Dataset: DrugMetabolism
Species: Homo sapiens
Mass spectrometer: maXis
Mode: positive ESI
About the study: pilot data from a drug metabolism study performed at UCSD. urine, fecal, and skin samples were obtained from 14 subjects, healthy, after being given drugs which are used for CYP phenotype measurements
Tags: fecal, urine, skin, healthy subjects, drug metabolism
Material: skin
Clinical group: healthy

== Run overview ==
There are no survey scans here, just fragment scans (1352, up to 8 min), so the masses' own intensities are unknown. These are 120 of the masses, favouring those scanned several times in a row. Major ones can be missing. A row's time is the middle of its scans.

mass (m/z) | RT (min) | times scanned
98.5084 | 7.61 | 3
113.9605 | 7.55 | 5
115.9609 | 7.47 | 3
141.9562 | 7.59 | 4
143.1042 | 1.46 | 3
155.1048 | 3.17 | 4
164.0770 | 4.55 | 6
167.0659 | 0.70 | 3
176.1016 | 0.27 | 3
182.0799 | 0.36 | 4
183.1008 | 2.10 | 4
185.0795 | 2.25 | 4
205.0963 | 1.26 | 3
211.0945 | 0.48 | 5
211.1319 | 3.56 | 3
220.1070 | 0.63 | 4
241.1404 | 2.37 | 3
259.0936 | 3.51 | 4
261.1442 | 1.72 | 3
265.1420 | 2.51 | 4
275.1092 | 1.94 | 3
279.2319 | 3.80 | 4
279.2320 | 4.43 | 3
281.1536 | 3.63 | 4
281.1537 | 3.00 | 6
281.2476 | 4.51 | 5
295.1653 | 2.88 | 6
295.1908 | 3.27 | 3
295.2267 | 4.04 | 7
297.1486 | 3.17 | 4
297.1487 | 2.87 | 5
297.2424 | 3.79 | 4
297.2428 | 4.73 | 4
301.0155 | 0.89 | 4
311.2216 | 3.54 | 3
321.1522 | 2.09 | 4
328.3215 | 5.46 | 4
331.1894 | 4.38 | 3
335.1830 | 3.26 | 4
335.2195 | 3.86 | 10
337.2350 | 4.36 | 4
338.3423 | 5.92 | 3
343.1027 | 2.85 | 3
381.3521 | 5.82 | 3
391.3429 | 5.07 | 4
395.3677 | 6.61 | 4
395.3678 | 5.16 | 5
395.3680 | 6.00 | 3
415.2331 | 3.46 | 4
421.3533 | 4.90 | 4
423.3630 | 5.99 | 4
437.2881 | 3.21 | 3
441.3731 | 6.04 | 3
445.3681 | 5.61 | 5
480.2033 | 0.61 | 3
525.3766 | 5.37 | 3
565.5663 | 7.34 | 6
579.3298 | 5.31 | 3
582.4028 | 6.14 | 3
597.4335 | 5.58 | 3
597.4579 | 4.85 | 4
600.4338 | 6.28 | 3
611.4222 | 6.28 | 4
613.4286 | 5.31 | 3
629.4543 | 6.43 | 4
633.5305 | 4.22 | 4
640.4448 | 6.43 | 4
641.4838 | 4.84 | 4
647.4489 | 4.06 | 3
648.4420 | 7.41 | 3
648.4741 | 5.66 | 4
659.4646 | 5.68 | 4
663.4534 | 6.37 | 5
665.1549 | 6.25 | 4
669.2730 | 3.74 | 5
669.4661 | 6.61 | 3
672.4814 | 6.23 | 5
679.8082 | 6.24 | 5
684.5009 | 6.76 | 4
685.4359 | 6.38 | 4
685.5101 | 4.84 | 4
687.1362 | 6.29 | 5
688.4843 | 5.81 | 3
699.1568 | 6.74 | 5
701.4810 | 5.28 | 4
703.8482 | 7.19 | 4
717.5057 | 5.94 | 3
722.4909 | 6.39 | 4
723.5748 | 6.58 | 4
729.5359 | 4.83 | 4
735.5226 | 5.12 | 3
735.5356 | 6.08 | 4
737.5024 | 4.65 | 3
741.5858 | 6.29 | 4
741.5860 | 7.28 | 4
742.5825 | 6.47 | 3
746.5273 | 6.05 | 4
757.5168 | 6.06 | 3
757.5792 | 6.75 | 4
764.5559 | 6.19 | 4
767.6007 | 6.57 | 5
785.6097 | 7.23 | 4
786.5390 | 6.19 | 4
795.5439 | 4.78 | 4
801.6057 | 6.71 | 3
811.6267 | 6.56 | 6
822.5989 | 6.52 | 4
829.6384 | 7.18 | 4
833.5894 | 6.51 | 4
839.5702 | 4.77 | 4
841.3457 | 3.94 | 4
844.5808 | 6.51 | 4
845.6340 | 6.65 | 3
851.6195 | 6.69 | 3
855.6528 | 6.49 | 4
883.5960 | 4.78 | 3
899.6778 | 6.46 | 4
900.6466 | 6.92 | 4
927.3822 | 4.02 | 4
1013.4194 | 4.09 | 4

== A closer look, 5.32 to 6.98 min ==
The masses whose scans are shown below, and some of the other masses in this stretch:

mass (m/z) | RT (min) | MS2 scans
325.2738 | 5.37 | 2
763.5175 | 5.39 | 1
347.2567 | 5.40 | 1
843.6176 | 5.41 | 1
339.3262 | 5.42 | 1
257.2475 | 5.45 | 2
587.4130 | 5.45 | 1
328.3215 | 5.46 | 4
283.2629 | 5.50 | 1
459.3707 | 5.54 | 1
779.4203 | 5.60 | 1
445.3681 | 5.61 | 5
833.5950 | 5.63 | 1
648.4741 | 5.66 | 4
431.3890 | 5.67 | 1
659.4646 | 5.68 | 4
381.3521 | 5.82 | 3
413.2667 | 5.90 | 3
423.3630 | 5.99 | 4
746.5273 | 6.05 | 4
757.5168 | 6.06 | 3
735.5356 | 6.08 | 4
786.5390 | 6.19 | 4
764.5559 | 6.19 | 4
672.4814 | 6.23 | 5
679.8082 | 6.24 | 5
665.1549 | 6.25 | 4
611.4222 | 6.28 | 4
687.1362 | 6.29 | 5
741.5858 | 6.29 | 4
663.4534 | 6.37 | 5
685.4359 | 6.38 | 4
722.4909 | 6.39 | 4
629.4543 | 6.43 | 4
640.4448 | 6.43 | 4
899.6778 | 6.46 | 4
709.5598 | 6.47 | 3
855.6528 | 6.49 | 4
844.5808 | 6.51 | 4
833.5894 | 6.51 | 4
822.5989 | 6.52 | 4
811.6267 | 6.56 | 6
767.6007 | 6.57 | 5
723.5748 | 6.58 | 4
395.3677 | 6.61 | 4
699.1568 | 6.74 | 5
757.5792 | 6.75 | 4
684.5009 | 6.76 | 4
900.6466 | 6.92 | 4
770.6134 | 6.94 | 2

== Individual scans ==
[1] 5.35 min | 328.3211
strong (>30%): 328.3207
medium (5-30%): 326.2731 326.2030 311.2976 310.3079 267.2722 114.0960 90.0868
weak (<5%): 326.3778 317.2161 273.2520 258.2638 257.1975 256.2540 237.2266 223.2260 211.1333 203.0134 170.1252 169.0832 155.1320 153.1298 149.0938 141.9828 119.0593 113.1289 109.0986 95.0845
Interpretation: Ion formula probably C20H42NO2+.

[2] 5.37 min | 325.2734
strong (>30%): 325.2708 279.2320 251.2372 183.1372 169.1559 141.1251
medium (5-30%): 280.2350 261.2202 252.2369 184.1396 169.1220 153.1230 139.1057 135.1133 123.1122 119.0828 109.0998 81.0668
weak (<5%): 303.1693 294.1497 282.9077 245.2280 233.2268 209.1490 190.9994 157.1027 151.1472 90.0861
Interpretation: A weak lead: FA 18:2;O ethyl ester, C20H36O3, [M+H]+. (p = 0.50).
Peak formulas, by exact mass: 109.0998: C8H13+; 141.1251: C9H17O+; 151.1472: C11H19+; 169.1220: C10H17O2+; 183.1372: C11H19O2+; 233.2268: C17H29+ loss of C3H8O3; 251.2372: C17H31O+ loss of C3H6O2; 261.2202: C18H29O+; 279.2320: C18H31O2+ loss of C2H6O; 325.2708: C20H37O3+ precursor

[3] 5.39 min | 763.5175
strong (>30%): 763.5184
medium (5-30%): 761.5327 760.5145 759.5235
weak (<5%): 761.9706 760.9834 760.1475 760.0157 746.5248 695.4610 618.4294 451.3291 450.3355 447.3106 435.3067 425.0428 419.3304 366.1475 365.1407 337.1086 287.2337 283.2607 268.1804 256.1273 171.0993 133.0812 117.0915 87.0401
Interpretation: Composition C42H77NaO8P+; not identified further. Another ion of the same compound would help confirm this.

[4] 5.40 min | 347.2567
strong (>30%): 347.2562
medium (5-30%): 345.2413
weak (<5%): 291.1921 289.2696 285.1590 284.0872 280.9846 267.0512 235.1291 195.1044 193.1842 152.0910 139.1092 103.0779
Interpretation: Comes out with scan 2, and the two masses fit one molecule, C20H36O3, as [M+H]+ there and [M+Na]+ here. So this ion is probably C20H36NaO3+.

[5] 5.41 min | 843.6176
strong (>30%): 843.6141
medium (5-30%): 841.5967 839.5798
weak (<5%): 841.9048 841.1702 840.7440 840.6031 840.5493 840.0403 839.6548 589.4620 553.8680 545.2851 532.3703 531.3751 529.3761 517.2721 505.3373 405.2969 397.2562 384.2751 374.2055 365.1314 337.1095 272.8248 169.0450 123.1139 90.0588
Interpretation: Ion formula probably C56H84NaO4+. Another ion of the same compound would help confirm this.

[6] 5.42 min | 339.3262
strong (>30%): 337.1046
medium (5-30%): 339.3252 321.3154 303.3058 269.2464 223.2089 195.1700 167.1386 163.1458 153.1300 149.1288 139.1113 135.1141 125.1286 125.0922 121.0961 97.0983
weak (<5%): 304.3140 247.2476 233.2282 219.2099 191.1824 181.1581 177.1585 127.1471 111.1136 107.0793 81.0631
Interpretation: Ion formula probably C22H43O2+. Much of the strong signal is not assigned to this ion.

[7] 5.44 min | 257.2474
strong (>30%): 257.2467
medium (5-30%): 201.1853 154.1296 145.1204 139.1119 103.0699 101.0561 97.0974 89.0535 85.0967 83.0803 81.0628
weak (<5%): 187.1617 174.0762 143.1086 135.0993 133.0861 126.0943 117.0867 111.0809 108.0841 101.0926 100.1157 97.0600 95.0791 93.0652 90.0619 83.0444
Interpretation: Ion formula probably C16H33O2+.

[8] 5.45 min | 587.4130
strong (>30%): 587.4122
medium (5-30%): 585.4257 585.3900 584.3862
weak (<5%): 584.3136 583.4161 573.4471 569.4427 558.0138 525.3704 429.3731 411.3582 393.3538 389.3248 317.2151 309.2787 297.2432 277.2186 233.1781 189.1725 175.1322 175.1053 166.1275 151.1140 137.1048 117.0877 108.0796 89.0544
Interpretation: Ion formula probably C30H60NaO9+. This scan alone may not settle the call.

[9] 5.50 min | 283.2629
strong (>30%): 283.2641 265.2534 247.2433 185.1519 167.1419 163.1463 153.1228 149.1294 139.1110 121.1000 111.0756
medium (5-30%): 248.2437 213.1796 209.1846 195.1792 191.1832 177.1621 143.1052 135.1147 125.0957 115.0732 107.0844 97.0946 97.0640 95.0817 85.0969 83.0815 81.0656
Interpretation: Composition C18H35O2+; not identified further. (p = 1.00). Likely class: Fatty Acyls.
Peak formulas, by exact mass: 97.0640: C6H9O+; 107.0844: C8H11+; 115.0732: C6H11O2+; 121.1000: C9H13+; 125.0957: C8H13O+; 135.1147: C10H15+; 139.1110: C9H15O+; 143.1052: C8H15O2+; 167.1419: C11H19O+; 185.1519: C11H21O2+ loss of C7H14; 247.2433: C18H31+ loss of 2 H2O; 265.2534: C18H33O+ loss of H2O; 283.2641: C18H35O2+ precursor

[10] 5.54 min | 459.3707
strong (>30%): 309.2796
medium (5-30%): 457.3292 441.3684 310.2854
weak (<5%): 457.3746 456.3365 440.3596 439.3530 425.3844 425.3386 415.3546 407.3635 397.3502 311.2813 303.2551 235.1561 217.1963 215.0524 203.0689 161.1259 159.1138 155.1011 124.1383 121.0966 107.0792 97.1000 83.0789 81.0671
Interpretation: Ion formula probably C26H51O6+. (p = 0.58).
Peak formulas, by exact mass: 97.1000: C7H13+; 309.2796: C20H37O2+

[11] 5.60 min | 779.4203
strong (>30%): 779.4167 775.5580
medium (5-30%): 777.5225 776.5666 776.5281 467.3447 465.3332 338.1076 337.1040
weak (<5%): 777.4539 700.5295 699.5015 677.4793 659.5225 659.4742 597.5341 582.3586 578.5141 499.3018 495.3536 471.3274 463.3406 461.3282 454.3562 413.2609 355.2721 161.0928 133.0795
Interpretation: Formula: undetermined. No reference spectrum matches.

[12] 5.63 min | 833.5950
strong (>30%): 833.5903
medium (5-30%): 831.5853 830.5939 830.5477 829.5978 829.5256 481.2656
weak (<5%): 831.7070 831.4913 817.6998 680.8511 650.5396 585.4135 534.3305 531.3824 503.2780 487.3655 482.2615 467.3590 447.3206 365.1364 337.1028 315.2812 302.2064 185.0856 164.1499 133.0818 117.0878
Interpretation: Ion formula probably C48H83NO8P+. The selected precursor is its M+1 isotope peak.

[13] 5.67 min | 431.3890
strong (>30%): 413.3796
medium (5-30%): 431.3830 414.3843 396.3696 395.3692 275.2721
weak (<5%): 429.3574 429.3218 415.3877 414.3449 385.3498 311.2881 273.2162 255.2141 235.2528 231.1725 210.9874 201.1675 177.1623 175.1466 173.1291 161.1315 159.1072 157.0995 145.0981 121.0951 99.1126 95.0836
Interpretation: Composition C29H51O2+; not identified further. (p = 0.94).
Peak formulas, by exact mass: 161.1315: C12H17+; 275.2721: C20H35+; 395.3692: C29H47+ loss of 2 H2O; 413.3796: C29H49O+ loss of H2O; 431.3830: C29H51O2+ precursor

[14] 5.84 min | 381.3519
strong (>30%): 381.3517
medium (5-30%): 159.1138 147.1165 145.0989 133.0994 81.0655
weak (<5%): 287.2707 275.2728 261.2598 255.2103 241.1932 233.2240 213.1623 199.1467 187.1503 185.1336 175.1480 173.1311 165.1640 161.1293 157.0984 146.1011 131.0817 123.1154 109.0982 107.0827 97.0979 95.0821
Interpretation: Composition C28H45+; not identified further. (p = 0.97). Likely class: Steroids and steroid derivatives.
Peak formulas, by exact mass: 123.1154: C9H15+; 133.0994: C10H13+; 145.0989: C11H13+; 147.1165: C11H15+; 165.1640: C12H21+; 173.1311: C13H17+; 175.1480: C13H19+; 185.1336: C14H17+; 199.1467: C15H19+; 213.1623: C16H21+; 233.2240: C17H29+; 241.1932: C18H25+; 255.2103: C19H27+; 275.2728: C20H35+; 287.2707: C21H35+ loss of C7H10; 381.3517: C28H45+ precursor

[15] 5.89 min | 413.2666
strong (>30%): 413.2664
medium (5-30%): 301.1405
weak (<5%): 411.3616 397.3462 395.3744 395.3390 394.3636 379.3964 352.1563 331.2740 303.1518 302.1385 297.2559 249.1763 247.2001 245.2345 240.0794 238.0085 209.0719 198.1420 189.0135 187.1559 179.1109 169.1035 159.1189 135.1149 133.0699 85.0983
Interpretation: Composition C24H38NaO4+; not identified further. (p = 0.93). Likely class: Benzene and substituted derivatives.
Peak formulas, by exact mass: 189.0135: C8H6NaO4+; 247.2001: C15H28NaO+; 301.1405: C16H22NaO4+; 413.2664: C24H38NaO4+ precursor
Ranked candidates for C24H38O4 [M+Na]+: Dioctyl Phthalate, CCCCCCCCOC(=O)c1ccccc1C(=O)OCCCCCCCC (0.23); Diisooctyl phthalate, CC(C)CCCCCOC(=O)c1ccccc1C(=O)OCCCCCC(C)C (0.06); something else (0.71)

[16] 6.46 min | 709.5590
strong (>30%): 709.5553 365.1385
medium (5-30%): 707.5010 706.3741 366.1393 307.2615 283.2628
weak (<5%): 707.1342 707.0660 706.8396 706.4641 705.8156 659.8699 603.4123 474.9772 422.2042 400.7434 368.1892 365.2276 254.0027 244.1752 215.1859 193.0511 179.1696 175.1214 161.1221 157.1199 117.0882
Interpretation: Ion formula probably C38H78NO10+. The selected precursor is its M+1 isotope peak.

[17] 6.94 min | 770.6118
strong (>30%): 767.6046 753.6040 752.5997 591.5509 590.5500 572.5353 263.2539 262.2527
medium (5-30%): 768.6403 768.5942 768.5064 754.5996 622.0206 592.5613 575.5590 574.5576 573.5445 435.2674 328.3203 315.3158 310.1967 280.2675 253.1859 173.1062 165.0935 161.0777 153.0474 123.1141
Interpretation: Ion C44H84NO9+, likely [M+H]+ of C44H83NO9; structure open. (p = 0.94). Likely class: Sphingolipids.
Peak formulas, by exact mass: 262.2527: C18H32N+; 328.3203: C20H42NO2+; 572.5353: C38H70NO2+; 573.5445: C35H73O5+; 574.5576: C38H72NO2+; 590.5500: C38H72NO3+; 591.5509: C42H71O+; 592.5613: C38H74NO3+; 752.5997: C44H82NO8+ loss of H2O

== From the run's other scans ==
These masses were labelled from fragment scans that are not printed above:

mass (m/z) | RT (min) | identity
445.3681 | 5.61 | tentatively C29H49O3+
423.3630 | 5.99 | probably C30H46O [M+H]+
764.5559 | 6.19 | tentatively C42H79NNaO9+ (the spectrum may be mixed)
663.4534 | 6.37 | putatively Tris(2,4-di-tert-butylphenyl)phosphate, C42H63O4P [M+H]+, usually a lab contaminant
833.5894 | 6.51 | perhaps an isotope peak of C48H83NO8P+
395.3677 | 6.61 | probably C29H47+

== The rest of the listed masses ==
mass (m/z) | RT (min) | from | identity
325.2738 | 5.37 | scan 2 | tentatively FA 18:2;O ethyl ester, C20H36O3 [M+H]+
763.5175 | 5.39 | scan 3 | probably C42H77NaO8P+, in a PEG-type series, so probably a contaminant
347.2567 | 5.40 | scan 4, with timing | probably [M+Na]+ of the molecule that gives 325.2738 (tentatively FA 18:2;O ethyl ester)
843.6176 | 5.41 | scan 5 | tentatively C56H84NaO4+
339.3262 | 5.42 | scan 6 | tentatively C22H43O2+ (the spectrum may be mixed)
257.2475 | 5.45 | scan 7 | tentatively C16H33O2+
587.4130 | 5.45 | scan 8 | tentatively C30H60NaO9+, in a PEG-type series, so probably a contaminant
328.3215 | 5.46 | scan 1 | tentatively C20H42NO2+
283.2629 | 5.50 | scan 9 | C18H35O2+
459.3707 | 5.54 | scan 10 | tentatively C26H51O6+
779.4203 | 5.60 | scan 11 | unlabelled
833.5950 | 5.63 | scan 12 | perhaps an isotope peak of C48H83NO8P+
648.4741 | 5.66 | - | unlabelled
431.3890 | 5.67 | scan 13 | C29H51O2+
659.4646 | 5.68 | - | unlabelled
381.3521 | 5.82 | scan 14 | C28H45+
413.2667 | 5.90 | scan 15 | C24H38NaO4+
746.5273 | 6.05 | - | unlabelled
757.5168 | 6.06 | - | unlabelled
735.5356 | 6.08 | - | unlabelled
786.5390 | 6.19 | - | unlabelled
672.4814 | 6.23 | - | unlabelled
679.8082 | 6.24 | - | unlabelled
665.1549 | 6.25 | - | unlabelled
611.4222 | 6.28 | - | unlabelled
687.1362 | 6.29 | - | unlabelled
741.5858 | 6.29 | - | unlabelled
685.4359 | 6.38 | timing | probably [M+Na]+ of the molecule that gives 663.4534 (putatively Tris(2,4-di-tert-butylphenyl)phosphate), usually a lab contaminant
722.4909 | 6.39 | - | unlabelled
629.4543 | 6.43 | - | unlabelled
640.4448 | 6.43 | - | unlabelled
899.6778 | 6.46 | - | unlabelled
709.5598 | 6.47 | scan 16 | perhaps an isotope peak of C38H78NO10+
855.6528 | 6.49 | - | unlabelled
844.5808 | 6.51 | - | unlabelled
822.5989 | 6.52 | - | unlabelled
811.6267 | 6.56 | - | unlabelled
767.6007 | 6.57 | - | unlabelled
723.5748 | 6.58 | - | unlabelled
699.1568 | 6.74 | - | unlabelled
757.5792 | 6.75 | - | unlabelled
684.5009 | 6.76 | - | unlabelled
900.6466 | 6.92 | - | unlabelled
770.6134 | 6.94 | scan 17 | probably C44H83NO9 [M+H]+

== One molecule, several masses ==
- At 5.37 min, 2 masses probably come from one molecule, tentatively FA 18:2;O ethyl ester (C20H36O3): 325.2738 [M+H]+ and 347.2567 [M+Na]+.
- At 6.37 min, 2 masses probably come from one molecule, putatively Tris(2,4-di-tert-butylphenyl)phosphate (C42H63O4P), usually a lab contaminant: 663.4534 [M+H]+ and 685.4359 [M+Na]+.